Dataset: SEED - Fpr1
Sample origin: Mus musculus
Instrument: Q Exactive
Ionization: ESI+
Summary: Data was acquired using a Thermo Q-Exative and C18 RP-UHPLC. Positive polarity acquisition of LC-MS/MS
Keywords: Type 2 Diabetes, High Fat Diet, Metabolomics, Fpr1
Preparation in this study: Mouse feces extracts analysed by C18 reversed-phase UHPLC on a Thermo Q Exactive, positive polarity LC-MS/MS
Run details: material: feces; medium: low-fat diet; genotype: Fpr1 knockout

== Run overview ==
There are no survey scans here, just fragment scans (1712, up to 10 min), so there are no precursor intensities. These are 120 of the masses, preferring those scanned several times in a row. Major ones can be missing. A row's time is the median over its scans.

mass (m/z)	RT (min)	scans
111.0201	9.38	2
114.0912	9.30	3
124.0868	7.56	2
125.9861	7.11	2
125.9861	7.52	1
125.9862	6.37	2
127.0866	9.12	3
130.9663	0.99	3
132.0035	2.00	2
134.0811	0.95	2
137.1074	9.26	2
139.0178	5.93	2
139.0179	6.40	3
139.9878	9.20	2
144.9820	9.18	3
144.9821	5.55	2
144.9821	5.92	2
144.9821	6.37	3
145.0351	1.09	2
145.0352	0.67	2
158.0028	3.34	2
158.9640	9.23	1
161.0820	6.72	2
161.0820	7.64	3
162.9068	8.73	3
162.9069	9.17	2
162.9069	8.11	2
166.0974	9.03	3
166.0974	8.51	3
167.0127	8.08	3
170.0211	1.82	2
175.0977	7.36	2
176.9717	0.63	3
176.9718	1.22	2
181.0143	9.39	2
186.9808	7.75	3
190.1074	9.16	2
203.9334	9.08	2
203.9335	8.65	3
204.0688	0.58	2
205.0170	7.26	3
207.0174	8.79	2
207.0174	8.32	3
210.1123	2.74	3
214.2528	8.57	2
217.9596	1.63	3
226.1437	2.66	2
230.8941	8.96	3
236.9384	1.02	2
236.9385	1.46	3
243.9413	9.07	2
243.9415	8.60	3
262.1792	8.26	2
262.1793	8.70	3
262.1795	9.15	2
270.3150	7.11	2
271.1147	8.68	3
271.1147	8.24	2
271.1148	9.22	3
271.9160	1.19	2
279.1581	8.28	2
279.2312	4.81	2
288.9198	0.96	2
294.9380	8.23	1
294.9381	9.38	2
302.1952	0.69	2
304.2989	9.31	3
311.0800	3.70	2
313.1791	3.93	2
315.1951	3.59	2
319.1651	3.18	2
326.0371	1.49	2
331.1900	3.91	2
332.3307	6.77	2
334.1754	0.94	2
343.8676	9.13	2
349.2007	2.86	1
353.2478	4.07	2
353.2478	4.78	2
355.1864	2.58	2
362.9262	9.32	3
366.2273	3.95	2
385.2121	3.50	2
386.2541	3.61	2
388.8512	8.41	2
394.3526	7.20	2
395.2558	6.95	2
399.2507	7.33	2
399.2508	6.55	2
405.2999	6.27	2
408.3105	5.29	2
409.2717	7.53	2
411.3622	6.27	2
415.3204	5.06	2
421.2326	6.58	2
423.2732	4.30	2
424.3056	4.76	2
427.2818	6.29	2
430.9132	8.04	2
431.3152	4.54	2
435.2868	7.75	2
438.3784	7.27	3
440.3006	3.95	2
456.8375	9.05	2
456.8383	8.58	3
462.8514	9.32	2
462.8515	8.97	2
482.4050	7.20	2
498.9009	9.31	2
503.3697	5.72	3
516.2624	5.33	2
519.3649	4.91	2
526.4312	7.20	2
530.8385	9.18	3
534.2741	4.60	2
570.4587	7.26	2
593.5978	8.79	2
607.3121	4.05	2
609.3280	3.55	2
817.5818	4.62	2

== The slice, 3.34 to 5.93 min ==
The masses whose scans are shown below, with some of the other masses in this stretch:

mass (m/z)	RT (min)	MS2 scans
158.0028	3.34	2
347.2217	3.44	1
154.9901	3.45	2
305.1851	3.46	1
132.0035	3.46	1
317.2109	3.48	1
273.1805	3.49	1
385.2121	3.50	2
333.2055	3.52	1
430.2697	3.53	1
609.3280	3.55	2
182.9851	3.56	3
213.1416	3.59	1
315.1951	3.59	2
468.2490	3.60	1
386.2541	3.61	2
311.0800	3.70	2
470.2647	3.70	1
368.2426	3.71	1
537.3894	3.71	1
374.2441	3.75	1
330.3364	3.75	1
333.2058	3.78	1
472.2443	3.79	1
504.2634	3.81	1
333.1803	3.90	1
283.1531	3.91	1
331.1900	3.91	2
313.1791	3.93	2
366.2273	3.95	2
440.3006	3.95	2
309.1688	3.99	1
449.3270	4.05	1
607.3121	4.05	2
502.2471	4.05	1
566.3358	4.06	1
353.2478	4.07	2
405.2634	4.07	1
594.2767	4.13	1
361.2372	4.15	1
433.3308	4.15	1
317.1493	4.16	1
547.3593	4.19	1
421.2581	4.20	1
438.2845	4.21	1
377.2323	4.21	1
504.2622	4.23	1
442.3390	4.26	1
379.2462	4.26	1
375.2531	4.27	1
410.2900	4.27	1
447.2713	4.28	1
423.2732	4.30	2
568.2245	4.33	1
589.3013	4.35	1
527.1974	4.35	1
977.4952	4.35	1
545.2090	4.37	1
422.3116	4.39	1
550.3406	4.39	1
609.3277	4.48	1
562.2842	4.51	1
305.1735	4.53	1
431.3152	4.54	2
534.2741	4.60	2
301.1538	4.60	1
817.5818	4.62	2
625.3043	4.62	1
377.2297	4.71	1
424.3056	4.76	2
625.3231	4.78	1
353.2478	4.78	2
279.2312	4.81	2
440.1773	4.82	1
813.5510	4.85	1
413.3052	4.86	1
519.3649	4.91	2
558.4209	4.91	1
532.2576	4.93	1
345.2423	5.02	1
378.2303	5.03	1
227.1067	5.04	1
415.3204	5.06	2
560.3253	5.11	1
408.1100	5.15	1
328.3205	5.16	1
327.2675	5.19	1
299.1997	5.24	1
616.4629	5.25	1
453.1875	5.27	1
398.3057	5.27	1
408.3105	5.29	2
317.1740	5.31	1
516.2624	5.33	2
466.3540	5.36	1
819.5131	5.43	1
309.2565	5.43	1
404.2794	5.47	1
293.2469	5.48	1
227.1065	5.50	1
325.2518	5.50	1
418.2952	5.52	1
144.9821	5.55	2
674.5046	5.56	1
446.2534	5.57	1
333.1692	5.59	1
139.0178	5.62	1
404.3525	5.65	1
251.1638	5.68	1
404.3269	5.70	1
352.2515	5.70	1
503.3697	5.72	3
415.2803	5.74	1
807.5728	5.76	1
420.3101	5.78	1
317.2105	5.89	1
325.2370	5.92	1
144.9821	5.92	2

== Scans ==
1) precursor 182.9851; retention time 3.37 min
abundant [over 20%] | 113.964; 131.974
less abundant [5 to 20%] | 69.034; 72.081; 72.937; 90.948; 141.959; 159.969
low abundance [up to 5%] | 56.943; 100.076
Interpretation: Likely inorganic or metal-containing ion. (p = 0.80)

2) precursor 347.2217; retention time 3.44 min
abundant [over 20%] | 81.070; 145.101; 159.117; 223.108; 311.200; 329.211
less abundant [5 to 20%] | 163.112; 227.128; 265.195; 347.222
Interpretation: C21H31O4+; most likely C21H30O4 as [M+H]+. No structure assigned. (p = 0.83).
Possible structures for C21H30O4 [M+H]+ (probability): CC12CCC(O)CC1=CCC1C2CCC2(C)C3C4COC12OC3CO4 (0.15); CC1OC(=O)C23CCC4C(CC=C5CC(O)CCC54C)C2(O)CCC13 (0.07); CC12CCC(O)CC1=CCC1C2CCC2(C)C1CC1OC12C(=O)CO (0.06); CC12OCC34C(O)CC5C(CC=C6CC(O)CCC65C)C3(CCC14)O2 (0.03); not listed (0.69)
Peaks: 347.222: precursor; 329.211: C21H29O3+ (loss of H2O); 311.200: C21H27O2+ (loss of 2 H2O); 265.195: C20H25+; 227.128: C12H19O4+; 163.112: C11H15O+; 159.117: C12H15+; 145.101: C11H13+; 81.070: C6H9+

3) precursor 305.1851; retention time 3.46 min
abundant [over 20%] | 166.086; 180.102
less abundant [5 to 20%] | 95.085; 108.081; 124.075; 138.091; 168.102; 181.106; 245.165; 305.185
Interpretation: The ion is C17H25N2O3+. (p = 0.98).
Peaks: 305.185: precursor; 245.165: C15H21N2O+ (loss of C2H4O2); 180.102: C10H14NO2+; 168.102: C9H14NO2+; 166.086: C9H12NO2+; 138.091: C8H12NO+; 124.075: C7H10NO+; 108.081: C7H10N+; 95.085: C7H11+

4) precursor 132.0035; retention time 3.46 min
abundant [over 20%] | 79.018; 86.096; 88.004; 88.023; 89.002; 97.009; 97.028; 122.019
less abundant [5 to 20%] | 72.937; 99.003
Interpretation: No confident formula. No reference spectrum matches.

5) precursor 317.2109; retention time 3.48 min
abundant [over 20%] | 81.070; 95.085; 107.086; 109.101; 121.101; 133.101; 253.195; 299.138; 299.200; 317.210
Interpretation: C20H29O3+; most likely C20H28O3 as [M+H]+. No structure assigned. (p = 0.76).
Possible structures for C20H28O3 [M+H]+ (probability): hydroxyretinoate, CC(C=CC1=C(C)C(O)CCC1(C)C)=CC=CC(C)=CC(=O)O (0.32); CC(C=CC=C(C)C1C=C2C(C)(C)CCCC2(C)O1)=CC(=O)O (0.10); not listed (0.58)
Peaks: 317.210: precursor; 299.200: C20H27O2+ (loss of H2O); 253.195: C19H25+ (loss of CH2O2 + H2O); 133.101: C10H13+; 121.101: C9H13+; 109.101: C8H13+; 107.086: C8H11+; 95.085: C7H11+; 81.070: C6H9+

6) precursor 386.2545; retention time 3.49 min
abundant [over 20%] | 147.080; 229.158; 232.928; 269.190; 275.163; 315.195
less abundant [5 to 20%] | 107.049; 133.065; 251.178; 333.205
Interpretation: By mass alone: 107.049 C7H7O+. Formula candidates: C20H36NO6+ 0.13. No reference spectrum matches.

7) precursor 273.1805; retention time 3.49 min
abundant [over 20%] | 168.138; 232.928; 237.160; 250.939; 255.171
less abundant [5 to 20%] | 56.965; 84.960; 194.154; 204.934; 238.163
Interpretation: C13H25N2O4+; most likely C13H24N2O4 as [M+H]+. No structure assigned. (p = 0.83). Class: Fatty Acyls.
Peaks: 255.171: C13H23N2O3+ (loss of H2O); 237.160: C13H21N2O2+ (loss of 2 H2O); 194.154: C12H20NO+ (loss of CH5NO3); 168.138: C10H18NO+

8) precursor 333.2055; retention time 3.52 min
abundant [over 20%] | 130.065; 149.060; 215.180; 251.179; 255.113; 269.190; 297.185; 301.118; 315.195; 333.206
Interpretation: The ion is C20H29O4+. (p = 1.00).
Peaks: 333.206: precursor; 315.195: C20H27O3+ (loss of H2O); 297.185: C20H25O2+ (loss of 2 H2O); 269.190: C19H25O+ (loss of CH2O2 + H2O); 251.179: C19H23+; 215.180: C16H23+; 149.060: C9H9O2+

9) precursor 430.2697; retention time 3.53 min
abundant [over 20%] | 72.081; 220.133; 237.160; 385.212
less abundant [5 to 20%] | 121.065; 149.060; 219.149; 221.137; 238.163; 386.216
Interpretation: Neutral losses: C2H7N to 385.212. Formula candidates: C24H36N3O4+ 0.78. If right, neutral C24H35N3O4, [M+H]+. If C24H36N3O4+: assigned product ions: 385.212 C22H29N2O4+, 237.160 C13H21N2O2+, 220.133 C13H18NO2+, 219.149 C13H19N2O+, 149.060 C9H9O2+, 121.065 C8H9O+, 72.081 C4H10N+. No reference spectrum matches.

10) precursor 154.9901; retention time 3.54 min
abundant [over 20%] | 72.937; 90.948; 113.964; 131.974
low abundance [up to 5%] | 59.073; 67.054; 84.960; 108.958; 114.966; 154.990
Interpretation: Likely inorganic or metal-containing ion. (p = 0.80)

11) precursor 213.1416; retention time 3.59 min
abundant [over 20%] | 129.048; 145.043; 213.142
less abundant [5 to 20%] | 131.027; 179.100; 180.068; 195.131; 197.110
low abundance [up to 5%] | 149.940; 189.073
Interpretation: Neutral losses: H2O to 195.131. No confident formula. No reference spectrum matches.

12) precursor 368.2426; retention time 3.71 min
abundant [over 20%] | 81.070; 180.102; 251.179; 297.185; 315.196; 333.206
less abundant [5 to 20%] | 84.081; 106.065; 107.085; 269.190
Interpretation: The ion is C20H34NO5+. (p = 1.00).
Peaks: 333.206: C20H29O4+ (loss of H2O + NH3); 315.196: C20H27O3+ (loss of 2 H2O + NH3); 297.185: C20H25O2+; 269.190: C19H25O+; 251.179: C19H23+; 180.102: C10H14NO2+; 107.085: C8H11+; 81.070: C6H9+

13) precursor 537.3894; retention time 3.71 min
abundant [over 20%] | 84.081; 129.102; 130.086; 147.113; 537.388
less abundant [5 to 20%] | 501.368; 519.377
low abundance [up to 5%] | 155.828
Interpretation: C30H53N2O6+; most likely C30H52N2O6 as [M+H]+. No structure assigned. (p = 0.95). Class: Steroids and steroid derivatives.
Possible structures for C30H52N2O6 [M+H]+ (probability): Lys-bMCA, CC(CCC(=O)NC(CCCCN)C(=O)O)C1CCC2C3C(O)C(O)C4CC(O)CCC4(C)C3CCC12C (in silico) (0.07); Lys-CA, CC(CCC(=O)NC(CCCCN)C(=O)O)C1CCC2C3C(O)CC4CC(O)CCC4(C)C3CC(O)C12C (0.05); not listed (0.88)
Peaks: 537.388: precursor; 519.377: C30H51N2O5+ (loss of H2O); 501.368: C30H49N2O4+ (loss of 2 H2O); 147.113: C6H15N2O2+; 130.086: C6H12NO2+; 129.102: C6H13N2O+; 84.081: C5H10N+

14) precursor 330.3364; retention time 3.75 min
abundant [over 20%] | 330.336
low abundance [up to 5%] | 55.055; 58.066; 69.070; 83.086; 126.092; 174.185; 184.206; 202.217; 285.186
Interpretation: The ion is C20H44NO2+. (p = 0.98).
Peaks: 330.336: precursor; 202.217: C12H28NO+; 184.206: C12H26N+; 174.185: C10H24NO+; 83.086: C6H11+; 69.070: C5H9+; 58.066: C3H8N+; 55.055: C4H7+

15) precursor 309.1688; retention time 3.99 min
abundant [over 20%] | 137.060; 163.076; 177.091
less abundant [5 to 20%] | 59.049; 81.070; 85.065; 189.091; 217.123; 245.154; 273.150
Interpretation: C17H25O5+; most likely C17H24O5 as [M+H]+. No structure assigned. (p = 0.75).
Peaks: 273.150: C17H21O3+ (loss of 2 H2O); 245.154: C16H21O2+ (loss of CH2O2 + H2O); 217.123: C14H17O2+ (loss of C3H8O3); 189.091: C12H13O2+; 177.091: C11H13O2+; 163.076: C10H11O2+; 137.060: C8H9O2+; 85.065: C5H9O+; 81.070: C6H9+; 59.049: C3H7O+

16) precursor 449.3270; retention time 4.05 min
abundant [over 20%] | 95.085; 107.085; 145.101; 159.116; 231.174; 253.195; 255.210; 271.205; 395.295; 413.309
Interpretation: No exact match. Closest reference: a known compound, CC(CCC(O)CCO)C1CCC2C3C(O)CC4CC(O)CCC4(C)C3CC(O)C12C ([M+H-H2O]+ 421.3312), shifted by +27.9949 (+CO). Ion formula C27H45O5+. The scaffold is a hypothesis.
Peaks: 395.295: C27H39O2+ (loss of 3 H2O); 271.205: C19H27O+; 255.210: C19H27+; 159.116: C12H15+; 145.101: C11H13+; 107.085: C8H11+; 95.085: C7H11+

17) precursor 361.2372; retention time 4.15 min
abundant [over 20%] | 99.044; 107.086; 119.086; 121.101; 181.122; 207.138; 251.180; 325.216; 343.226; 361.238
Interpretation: The ion is C22H33O4+. (p = 1.00).
Peaks: 361.238: precursor; 343.226: C22H31O3+ (loss of H2O); 325.216: C22H29O2+ (loss of 2 H2O); 251.180: C19H23+; 207.138: C13H19O2+; 181.122: C11H17O2+; 121.101: C9H13+; 119.086: C9H11+; 107.086: C8H11+; 99.044: C5H7O2+

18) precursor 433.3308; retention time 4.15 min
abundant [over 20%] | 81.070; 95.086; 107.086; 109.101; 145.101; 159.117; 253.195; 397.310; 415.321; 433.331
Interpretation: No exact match. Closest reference: cholestan-6-oxo-3,5-diol (LMST01010126), CC(C)CCCC(C)C1CCC2C3CC(=O)C4(O)CC(O)CCC4(C)C3CCC12C ([M+H-H2O]+ 401.3414), shifted by +31.9898 (+O2). That gives C27H45O4+. The scaffold is a hypothesis.
Peaks: 433.331: precursor; 415.321: C27H43O3+ (loss of H2O); 397.310: C27H41O2+ (loss of 2 H2O); 159.117: C12H15+; 145.101: C11H13+; 109.101: C8H13+; 107.086: C8H11+; 95.086: C7H11+; 81.070: C6H9+

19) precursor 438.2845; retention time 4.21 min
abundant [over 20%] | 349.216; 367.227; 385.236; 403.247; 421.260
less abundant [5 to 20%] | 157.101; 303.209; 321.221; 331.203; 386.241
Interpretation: C24H40NO6+; most likely C24H36O6 as [M+NH4]+. No structure assigned. (p = 0.98). Class: Steroids and steroid derivatives.
Peaks: 421.260: C24H37O6+ (loss of NH3); 403.247: C24H35O5+ (loss of H2O + NH3); 385.236: C24H33O4+ (loss of 2 H2O + NH3); 367.227: C24H31O3+; 349.216: C24H29O2+; 321.221: C23H29O+; 157.101: C12H13+

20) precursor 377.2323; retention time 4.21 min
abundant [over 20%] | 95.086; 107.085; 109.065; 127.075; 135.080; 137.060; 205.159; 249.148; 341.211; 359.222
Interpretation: The ion is C22H33O5+. (p = 0.99).
Peaks: 359.222: C22H31O4+ (loss of H2O); 341.211: C22H29O3+ (loss of 2 H2O); 249.148: C15H21O3+; 205.159: C14H21O+; 137.060: C8H9O2+; 135.080: C9H11O+; 127.075: C7H11O2+; 109.065: C7H9O+; 107.085: C8H11+; 95.086: C7H11+

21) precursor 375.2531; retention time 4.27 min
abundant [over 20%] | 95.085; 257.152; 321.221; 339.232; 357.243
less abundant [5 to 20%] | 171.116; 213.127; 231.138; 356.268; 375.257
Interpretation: The ion is C23H35O4+. (p = 1.00). Class: Steroids and steroid derivatives.
Peaks: 375.257: precursor; 357.243: C23H33O3+ (loss of H2O); 339.232: C23H31O2+ (loss of 2 H2O); 321.221: C23H29O+ (loss of 3 H2O); 231.138: C15H19O2+; 213.127: C15H17O+; 171.116: C13H15+; 95.085: C7H11+

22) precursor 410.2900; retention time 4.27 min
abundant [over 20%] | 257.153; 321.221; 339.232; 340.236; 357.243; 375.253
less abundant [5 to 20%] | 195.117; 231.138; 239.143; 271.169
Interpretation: C23H40NO5+; most likely C23H36O5 as [M+NH4]+. No structure assigned. (p = 0.95). Class: Steroids and steroid derivatives.
Possible structures for C23H36O5 [M+NH4]+ (probability): CC(CC(=O)O)C1CCC2C3C(=O)CC4CC(O)CCC4(C)C3CC(O)C12C (0.48); CC12CCC(O)CC1CC(=O)C1C2CC(O)C2(C)C(CCCC(=O)O)CCC12 (0.05); CC(CCC(=O)O)C1CCC2C3C(O)CC4CC(O)CCC4(C)C3CC3OC312 (0.04); not listed (0.43)
Peaks: 375.253: C23H35O4+ (loss of H2O + NH3); 357.243: C23H33O3+ (loss of 2 H2O + NH3); 339.232: C23H31O2+; 321.221: C23H29O+; 195.117: C15H15+

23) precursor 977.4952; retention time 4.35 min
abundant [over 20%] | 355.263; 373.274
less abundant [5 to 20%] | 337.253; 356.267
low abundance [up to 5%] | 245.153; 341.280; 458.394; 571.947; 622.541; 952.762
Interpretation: The ion is C48H81O16S2+. (p = 1.00). Class: Steroids and steroid derivatives.
Possible structures for C24H40O8S [2M+H]+ (probability): Cholic acid 3-sulfate, CC(CCC(=O)O)C1CCC2C3C(O)CC4CC(OS(=O)(=O)O)CCC4(C)C3CC(O)C12C (0.13); not listed (0.87)
Peaks: 373.274: C24H37O3+; 355.263: C24H35O2+; 337.253: C24H33O+; 245.153: C16H21O2+

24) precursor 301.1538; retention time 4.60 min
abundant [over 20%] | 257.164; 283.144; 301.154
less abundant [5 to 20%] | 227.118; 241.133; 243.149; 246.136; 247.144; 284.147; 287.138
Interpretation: C17H21N2O3+; most likely C17H20N2O3 as [M+H]+. No structure assigned. (p = 0.80).
Possible structures for C17H20N2O3 [M+H]+ (probability): C=CC1=C(C)C(=O)NC1=Cc1[nH]c(C)c(CCC(=O)O)c1C (0.16); not listed (0.84)
Peaks: 301.154: precursor; 287.138: C16H19N2O3+ (loss of CH2); 283.144: C17H19N2O2+ (loss of H2O); 257.164: C16H21N2O+ (loss of CO2); 247.144: C14H19N2O2+ (loss of C3H2O); 246.136: C14H18N2O2+•; 243.149: C15H19N2O+ (loss of C2H2O2); 241.133: C15H17N2O+ (loss of C2H4O2); 227.118: C14H15N2O+ (loss of C3H6O2)

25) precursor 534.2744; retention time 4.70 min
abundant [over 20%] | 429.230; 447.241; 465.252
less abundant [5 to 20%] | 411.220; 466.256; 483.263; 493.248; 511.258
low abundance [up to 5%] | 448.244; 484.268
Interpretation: No confident formula. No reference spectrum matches.

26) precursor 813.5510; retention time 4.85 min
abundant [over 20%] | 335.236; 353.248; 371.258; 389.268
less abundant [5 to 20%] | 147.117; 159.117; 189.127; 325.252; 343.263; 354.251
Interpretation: The ion is C48H77O10+. (p = 0.92). Class: Steroids and steroid derivatives.
Possible structures for C24H38O5 [2M+H]+ (probability): CC(CCC(=O)O)C1CCC2C3C(O)C(=O)C4CC(O)CCC4(C)C3CCC12C (0.14); not listed (0.86)
Peaks: 389.268: C24H37O4+; 371.258: C24H35O3+; 353.248: C24H33O2+; 343.263: C23H35O2+; 335.236: C24H31O+; 325.252: C23H33O+; 189.127: C13H17O+; 159.117: C12H15+; 147.117: C11H15+

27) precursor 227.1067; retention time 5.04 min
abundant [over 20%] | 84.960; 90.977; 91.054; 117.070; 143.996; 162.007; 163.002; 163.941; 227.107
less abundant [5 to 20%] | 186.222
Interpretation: Ion formula probably C15H15O2+. Much of the strong signal is not assigned to this ion.

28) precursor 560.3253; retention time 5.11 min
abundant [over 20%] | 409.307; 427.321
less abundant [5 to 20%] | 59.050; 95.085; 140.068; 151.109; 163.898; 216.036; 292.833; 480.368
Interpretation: The ion is C28H50NO8S+. This scan alone may not settle the call.

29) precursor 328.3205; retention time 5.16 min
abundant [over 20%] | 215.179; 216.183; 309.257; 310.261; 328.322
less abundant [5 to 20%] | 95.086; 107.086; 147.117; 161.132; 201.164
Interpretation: Ion formula probably C20H42NO2+.

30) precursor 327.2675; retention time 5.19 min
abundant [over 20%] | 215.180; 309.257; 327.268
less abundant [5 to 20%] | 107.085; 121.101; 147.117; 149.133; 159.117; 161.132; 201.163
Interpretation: The ion is C23H35O+. (p = 1.00). Class: Steroids and steroid derivatives.
Peaks: 327.268: precursor; 309.257: C23H33+ (loss of H2O); 215.180: C16H23+; 201.163: C15H21+; 161.132: C12H17+; 159.117: C12H15+; 149.133: C11H17+; 147.117: C11H15+; 121.101: C9H13+; 107.085: C8H11+

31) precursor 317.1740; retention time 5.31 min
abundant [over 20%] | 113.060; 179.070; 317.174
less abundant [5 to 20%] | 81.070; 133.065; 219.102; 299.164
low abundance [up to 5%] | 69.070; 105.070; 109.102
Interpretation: C19H25O4+; most likely C19H24O4 as [M+H]+. No structure assigned. (p = 0.73).
Peaks: 317.174: precursor; 299.164: C19H23O3+ (loss of H2O); 219.102: C13H15O3+ (loss of C6H10O); 179.070: C10H11O3+; 133.065: C9H9O+; 113.060: C6H9O2+; 109.102: C8H13+; 105.070: C8H9+; 81.070: C6H9+; 69.070: C5H9+

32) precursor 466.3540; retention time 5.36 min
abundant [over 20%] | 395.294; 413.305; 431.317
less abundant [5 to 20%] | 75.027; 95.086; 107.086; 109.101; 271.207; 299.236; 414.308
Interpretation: Level 3: related to the [M+NH4]+ ion of ChenoDeoxyCholic acid, CC(CCC(=O)O)C1CCC2C3C(O)CC4CC(O)CCC4(C)C3CCC12C, with +C3H4O (+56.0262 Da). That gives C27H44O5 ([M+NH4]+). The link is tentative.
Peaks: 431.317: C27H43O4+ (loss of H2O + NH3); 413.305: C27H41O3+ (loss of 2 H2O + NH3); 395.294: C27H39O2+; 109.101: C8H13+; 107.086: C8H11+; 95.086: C7H11+

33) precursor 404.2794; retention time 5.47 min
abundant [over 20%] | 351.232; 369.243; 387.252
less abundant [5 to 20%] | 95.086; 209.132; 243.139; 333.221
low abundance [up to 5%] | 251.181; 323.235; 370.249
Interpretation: The ion is C24H38NO4+. (p = 1.00). Class: Steroids and steroid derivatives.
Peaks: 387.252: C24H35O4+ (loss of NH3); 369.243: C24H33O3+ (loss of H2O + NH3); 351.232: C24H31O2+ (loss of 2 H2O + NH3); 333.221: C24H29O+; 209.132: C16H17+; 95.086: C7H11+

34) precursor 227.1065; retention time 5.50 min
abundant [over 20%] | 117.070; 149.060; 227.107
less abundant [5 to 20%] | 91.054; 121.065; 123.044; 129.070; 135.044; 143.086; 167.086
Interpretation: The ion is C15H15O2+. (p = 1.00).
Peaks: 227.107: precursor; 167.086: C13H11+ (loss of C2H4O2); 149.060: C9H9O2+ (loss of C6H6); 143.086: C11H11+ (loss of C4H4O2); 135.044: C8H7O2+ (loss of C7H8); 129.070: C10H9+ (loss of C5H6O2); 123.044: C7H7O2+; 121.065: C8H9O+; 117.070: C9H9+; 91.054: C7H7+

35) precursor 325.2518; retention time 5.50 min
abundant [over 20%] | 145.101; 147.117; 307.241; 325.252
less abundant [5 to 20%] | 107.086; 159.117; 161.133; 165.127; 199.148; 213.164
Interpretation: The ion is C23H33O+. (p = 0.99).
Peaks: 325.252: precursor; 307.241: C23H31+ (loss of H2O); 213.164: C16H21+; 199.148: C15H19+; 165.127: C11H17O+; 161.133: C12H17+; 159.117: C12H15+; 147.117: C11H15+; 145.101: C11H13+; 107.086: C8H11+

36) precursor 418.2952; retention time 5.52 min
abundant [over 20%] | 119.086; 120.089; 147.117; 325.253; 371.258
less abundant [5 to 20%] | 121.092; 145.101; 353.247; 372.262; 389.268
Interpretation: Ion formula probably C25H40NO4+. (p = 0.59).
Peaks: 389.268: C24H37O4+ (loss of CH3N); 371.258: C24H35O3+ (loss of CH5NO); 353.247: C24H33O2+; 325.253: C23H33O+ (loss of C2H7NO3); 147.117: C11H15+; 145.101: C11H13+; 119.086: C9H11+

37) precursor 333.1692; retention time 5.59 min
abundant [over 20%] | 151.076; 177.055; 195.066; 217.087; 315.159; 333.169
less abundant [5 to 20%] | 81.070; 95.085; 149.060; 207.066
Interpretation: The ion is C19H25O5+. (p = 0.99).
Possible structures for C19H24O5 [M+H]+ (probability): COc1cc(O)c2c(c1)CCCCCC(=O)C=CCC(C)OC2=O (0.15); Neocosmosin A, COc1cc(O)c2c(c1)CC(=O)CCCCC=CCC(C)OC2=O (0.12); COc1cc2c(c(OC)c1)C(=O)OC(C)CCC(=O)CCCC=C2 (0.07); not listed (0.66)
Peaks: 333.169: precursor; 315.159: C19H23O4+ (loss of H2O); 217.087: C13H13O3+; 207.066: C11H11O4+; 195.066: C10H11O4+; 177.055: C10H9O3+; 151.076: C9H11O2+; 149.060: C9H9O2+; 95.085: C7H11+; 81.070: C6H9+

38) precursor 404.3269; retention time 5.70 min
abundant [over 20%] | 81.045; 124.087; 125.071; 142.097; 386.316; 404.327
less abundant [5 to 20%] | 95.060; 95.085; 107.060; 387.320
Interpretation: C24H42N3O2+; most likely C24H41N3O2 as [M+H]+. No structure assigned. (p = 0.95). Class: Fatty Acyls.
Peaks: 404.327: precursor; 386.316: C24H40N3O+ (loss of H2O); 142.097: C6H12N3O+; 125.071: C6H9N2O+; 124.087: C6H10N3+; 107.060: C6H7N2+; 95.085: C7H11+; 95.060: C5H7N2+; 81.045: C4H5N2+

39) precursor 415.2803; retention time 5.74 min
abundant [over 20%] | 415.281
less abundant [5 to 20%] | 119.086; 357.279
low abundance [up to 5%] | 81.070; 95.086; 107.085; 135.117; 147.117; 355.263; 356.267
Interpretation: The ion is C24H40NaO4+. (p = 1.00). Class: Steroids and steroid derivatives.
Peaks: 415.281: precursor; 357.279: C24H37O2+; 356.267: C22H37NaO2+•; 355.263: C24H35O2+; 147.117: C11H15+; 135.117: C10H15+; 119.086: C9H11+; 107.085: C8H11+; 95.086: C7H11+; 81.070: C6H9+

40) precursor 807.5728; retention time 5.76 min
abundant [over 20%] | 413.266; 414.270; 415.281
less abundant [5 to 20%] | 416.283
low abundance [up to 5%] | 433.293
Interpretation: The ion is C48H80NaO8+. (p = 1.00). Class: Steroids and steroid derivatives.
Peaks: 415.281: C24H40NaO4+; 413.266: C24H38NaO4+

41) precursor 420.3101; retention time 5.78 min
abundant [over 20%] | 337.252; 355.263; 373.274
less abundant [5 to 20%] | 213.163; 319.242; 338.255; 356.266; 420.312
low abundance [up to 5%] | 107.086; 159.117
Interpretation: The ion is C25H42NO4+. (p = 1.00). Class: Steroids and steroid derivatives.
Peaks: 420.312: precursor; 373.274: C24H37O3+ (loss of CH5NO); 355.263: C24H35O2+; 337.252: C24H33O+; 319.242: C24H31+; 213.163: C16H21+

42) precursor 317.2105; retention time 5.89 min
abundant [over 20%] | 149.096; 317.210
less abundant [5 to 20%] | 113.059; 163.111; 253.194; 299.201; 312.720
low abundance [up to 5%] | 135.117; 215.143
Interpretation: The ion is C20H29O3+. (p = 1.00).
Peaks: 317.210: precursor; 299.201: C20H27O2+ (loss of H2O); 215.143: C15H19O+; 163.111: C11H15O+; 149.096: C10H13O+; 135.117: C10H15+; 113.059: C6H9O2+

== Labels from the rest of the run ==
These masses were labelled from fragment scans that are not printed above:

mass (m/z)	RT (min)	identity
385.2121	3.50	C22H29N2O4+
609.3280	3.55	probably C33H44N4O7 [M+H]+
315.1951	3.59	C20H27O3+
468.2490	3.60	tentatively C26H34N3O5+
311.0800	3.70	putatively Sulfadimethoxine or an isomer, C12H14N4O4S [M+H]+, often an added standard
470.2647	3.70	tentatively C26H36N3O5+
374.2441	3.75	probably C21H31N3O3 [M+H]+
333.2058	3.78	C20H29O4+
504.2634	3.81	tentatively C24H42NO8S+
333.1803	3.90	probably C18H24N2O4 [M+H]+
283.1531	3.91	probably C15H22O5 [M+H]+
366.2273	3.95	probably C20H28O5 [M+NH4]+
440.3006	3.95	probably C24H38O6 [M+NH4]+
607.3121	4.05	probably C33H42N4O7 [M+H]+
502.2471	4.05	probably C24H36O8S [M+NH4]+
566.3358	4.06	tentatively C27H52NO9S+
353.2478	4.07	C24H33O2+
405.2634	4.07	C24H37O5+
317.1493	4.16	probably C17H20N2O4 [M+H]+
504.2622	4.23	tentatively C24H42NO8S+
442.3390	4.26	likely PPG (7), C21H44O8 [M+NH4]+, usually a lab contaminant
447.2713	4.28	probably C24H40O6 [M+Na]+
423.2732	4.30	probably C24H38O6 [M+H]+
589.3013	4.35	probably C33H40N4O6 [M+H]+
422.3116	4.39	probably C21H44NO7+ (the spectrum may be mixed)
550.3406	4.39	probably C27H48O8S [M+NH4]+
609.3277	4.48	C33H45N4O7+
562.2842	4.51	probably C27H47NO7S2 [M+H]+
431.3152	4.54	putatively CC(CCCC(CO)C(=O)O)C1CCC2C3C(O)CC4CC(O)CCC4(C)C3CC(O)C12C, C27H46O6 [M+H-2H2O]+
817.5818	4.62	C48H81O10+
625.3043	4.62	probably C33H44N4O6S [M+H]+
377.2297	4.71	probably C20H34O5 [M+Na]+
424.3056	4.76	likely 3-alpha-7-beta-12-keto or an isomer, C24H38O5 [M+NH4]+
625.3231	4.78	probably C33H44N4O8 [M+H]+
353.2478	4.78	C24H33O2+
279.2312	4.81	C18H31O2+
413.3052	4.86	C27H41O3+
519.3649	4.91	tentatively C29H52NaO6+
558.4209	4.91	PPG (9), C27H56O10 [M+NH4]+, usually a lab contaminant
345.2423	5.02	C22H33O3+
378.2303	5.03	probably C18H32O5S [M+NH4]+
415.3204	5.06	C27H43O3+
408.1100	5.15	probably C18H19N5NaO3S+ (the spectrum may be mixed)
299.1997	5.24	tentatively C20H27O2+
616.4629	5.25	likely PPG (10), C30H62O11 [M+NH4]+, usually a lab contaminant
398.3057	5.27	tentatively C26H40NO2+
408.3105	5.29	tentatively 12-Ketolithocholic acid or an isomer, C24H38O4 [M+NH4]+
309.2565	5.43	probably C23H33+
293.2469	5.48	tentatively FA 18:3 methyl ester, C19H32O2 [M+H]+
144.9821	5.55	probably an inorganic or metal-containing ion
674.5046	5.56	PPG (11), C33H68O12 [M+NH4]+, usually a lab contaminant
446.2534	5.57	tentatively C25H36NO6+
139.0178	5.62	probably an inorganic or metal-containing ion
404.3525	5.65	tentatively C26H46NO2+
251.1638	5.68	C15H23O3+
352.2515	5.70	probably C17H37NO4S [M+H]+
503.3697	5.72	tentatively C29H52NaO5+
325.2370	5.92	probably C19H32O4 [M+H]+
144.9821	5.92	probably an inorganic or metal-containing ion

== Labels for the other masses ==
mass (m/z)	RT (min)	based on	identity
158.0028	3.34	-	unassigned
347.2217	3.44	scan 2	probably C21H30O4 [M+H]+
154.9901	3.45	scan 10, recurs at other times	probably an inorganic or metal-containing ion (perhaps background, or a peak's tail)
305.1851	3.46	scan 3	C17H25N2O3+
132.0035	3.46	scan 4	unassigned
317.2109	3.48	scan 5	probably C20H28O3 [M+H]+
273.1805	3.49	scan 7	probably C13H24N2O4 [M+H]+
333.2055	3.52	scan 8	C20H29O4+
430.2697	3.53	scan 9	unassigned
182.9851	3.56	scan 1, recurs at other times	probably an inorganic or metal-containing ion (perhaps background, or a peak's tail)
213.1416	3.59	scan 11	unassigned
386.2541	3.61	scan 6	unassigned
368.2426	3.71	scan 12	C20H34NO5+
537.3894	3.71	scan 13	probably C30H52N2O6 [M+H]+
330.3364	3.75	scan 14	C20H44NO2+
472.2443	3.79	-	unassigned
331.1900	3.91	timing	probably [M+H-H2O]+ of the molecule that gives 366.2273 (C20H28O5)
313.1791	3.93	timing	probably [M+H-2H2O]+ of the molecule that gives 366.2273 (C20H28O5)
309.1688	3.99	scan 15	probably C17H24O5 [M+H]+
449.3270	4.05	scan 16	C27H45O5+
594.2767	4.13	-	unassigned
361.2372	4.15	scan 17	C22H33O4+
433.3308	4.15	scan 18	C27H45O4+
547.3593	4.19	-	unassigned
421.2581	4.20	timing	probably [M+H]+ of the molecule that gives 438.2845 (C24H36O6)
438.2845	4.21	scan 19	probably C24H36O6 [M+NH4]+
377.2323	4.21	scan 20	C22H33O5+
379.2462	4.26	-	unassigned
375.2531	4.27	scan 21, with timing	probably [M+H-H2O]+ of the molecule that gives 410.2900 (C23H36O5)
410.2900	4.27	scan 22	probably C23H36O5 [M+NH4]+
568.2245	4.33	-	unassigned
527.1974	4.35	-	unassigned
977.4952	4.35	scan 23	C48H81O16S2+
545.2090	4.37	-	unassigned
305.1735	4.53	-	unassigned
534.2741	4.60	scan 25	unassigned
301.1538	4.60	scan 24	probably C17H20N2O3 [M+H]+
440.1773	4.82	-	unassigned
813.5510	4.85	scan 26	C48H77O10+
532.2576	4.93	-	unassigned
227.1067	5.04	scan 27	tentatively C15H15O2+ (the spectrum may be mixed)
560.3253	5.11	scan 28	probably C28H50NO8S+
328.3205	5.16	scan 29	tentatively C20H42NO2+
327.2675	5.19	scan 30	C23H35O+
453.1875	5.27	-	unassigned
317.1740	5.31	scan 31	probably C19H24O4 [M+H]+
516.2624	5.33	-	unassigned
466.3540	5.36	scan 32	probably C27H44O5 [M+NH4]+
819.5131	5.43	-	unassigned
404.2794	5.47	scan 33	C24H38NO4+
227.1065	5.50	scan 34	C15H15O2+
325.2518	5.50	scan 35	C23H33O+
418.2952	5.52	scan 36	tentatively C25H40NO4+
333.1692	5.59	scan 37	C19H25O5+
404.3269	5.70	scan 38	probably C24H41N3O2 [M+H]+
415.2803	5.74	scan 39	C24H40NaO4+
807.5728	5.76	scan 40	C48H80NaO8+
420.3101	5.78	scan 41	C25H42NO4+
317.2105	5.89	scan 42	C20H29O3+

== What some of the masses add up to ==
- At 3.95 min, 3 masses probably come from one molecule, C20H28O5: 366.2273 [M+NH4]+, 331.1900 [M+H-H2O]+ and 313.1791 [M+H-2H2O]+.
- At 4.21 min, 2 masses probably come from one molecule, C24H36O6: 438.2845 [M+NH4]+ and 421.2581 [M+H]+.
- At 4.27 min, 2 masses probably come from one molecule, C23H36O5: 410.2900 [M+NH4]+ and 375.2531 [M+H-H2O]+.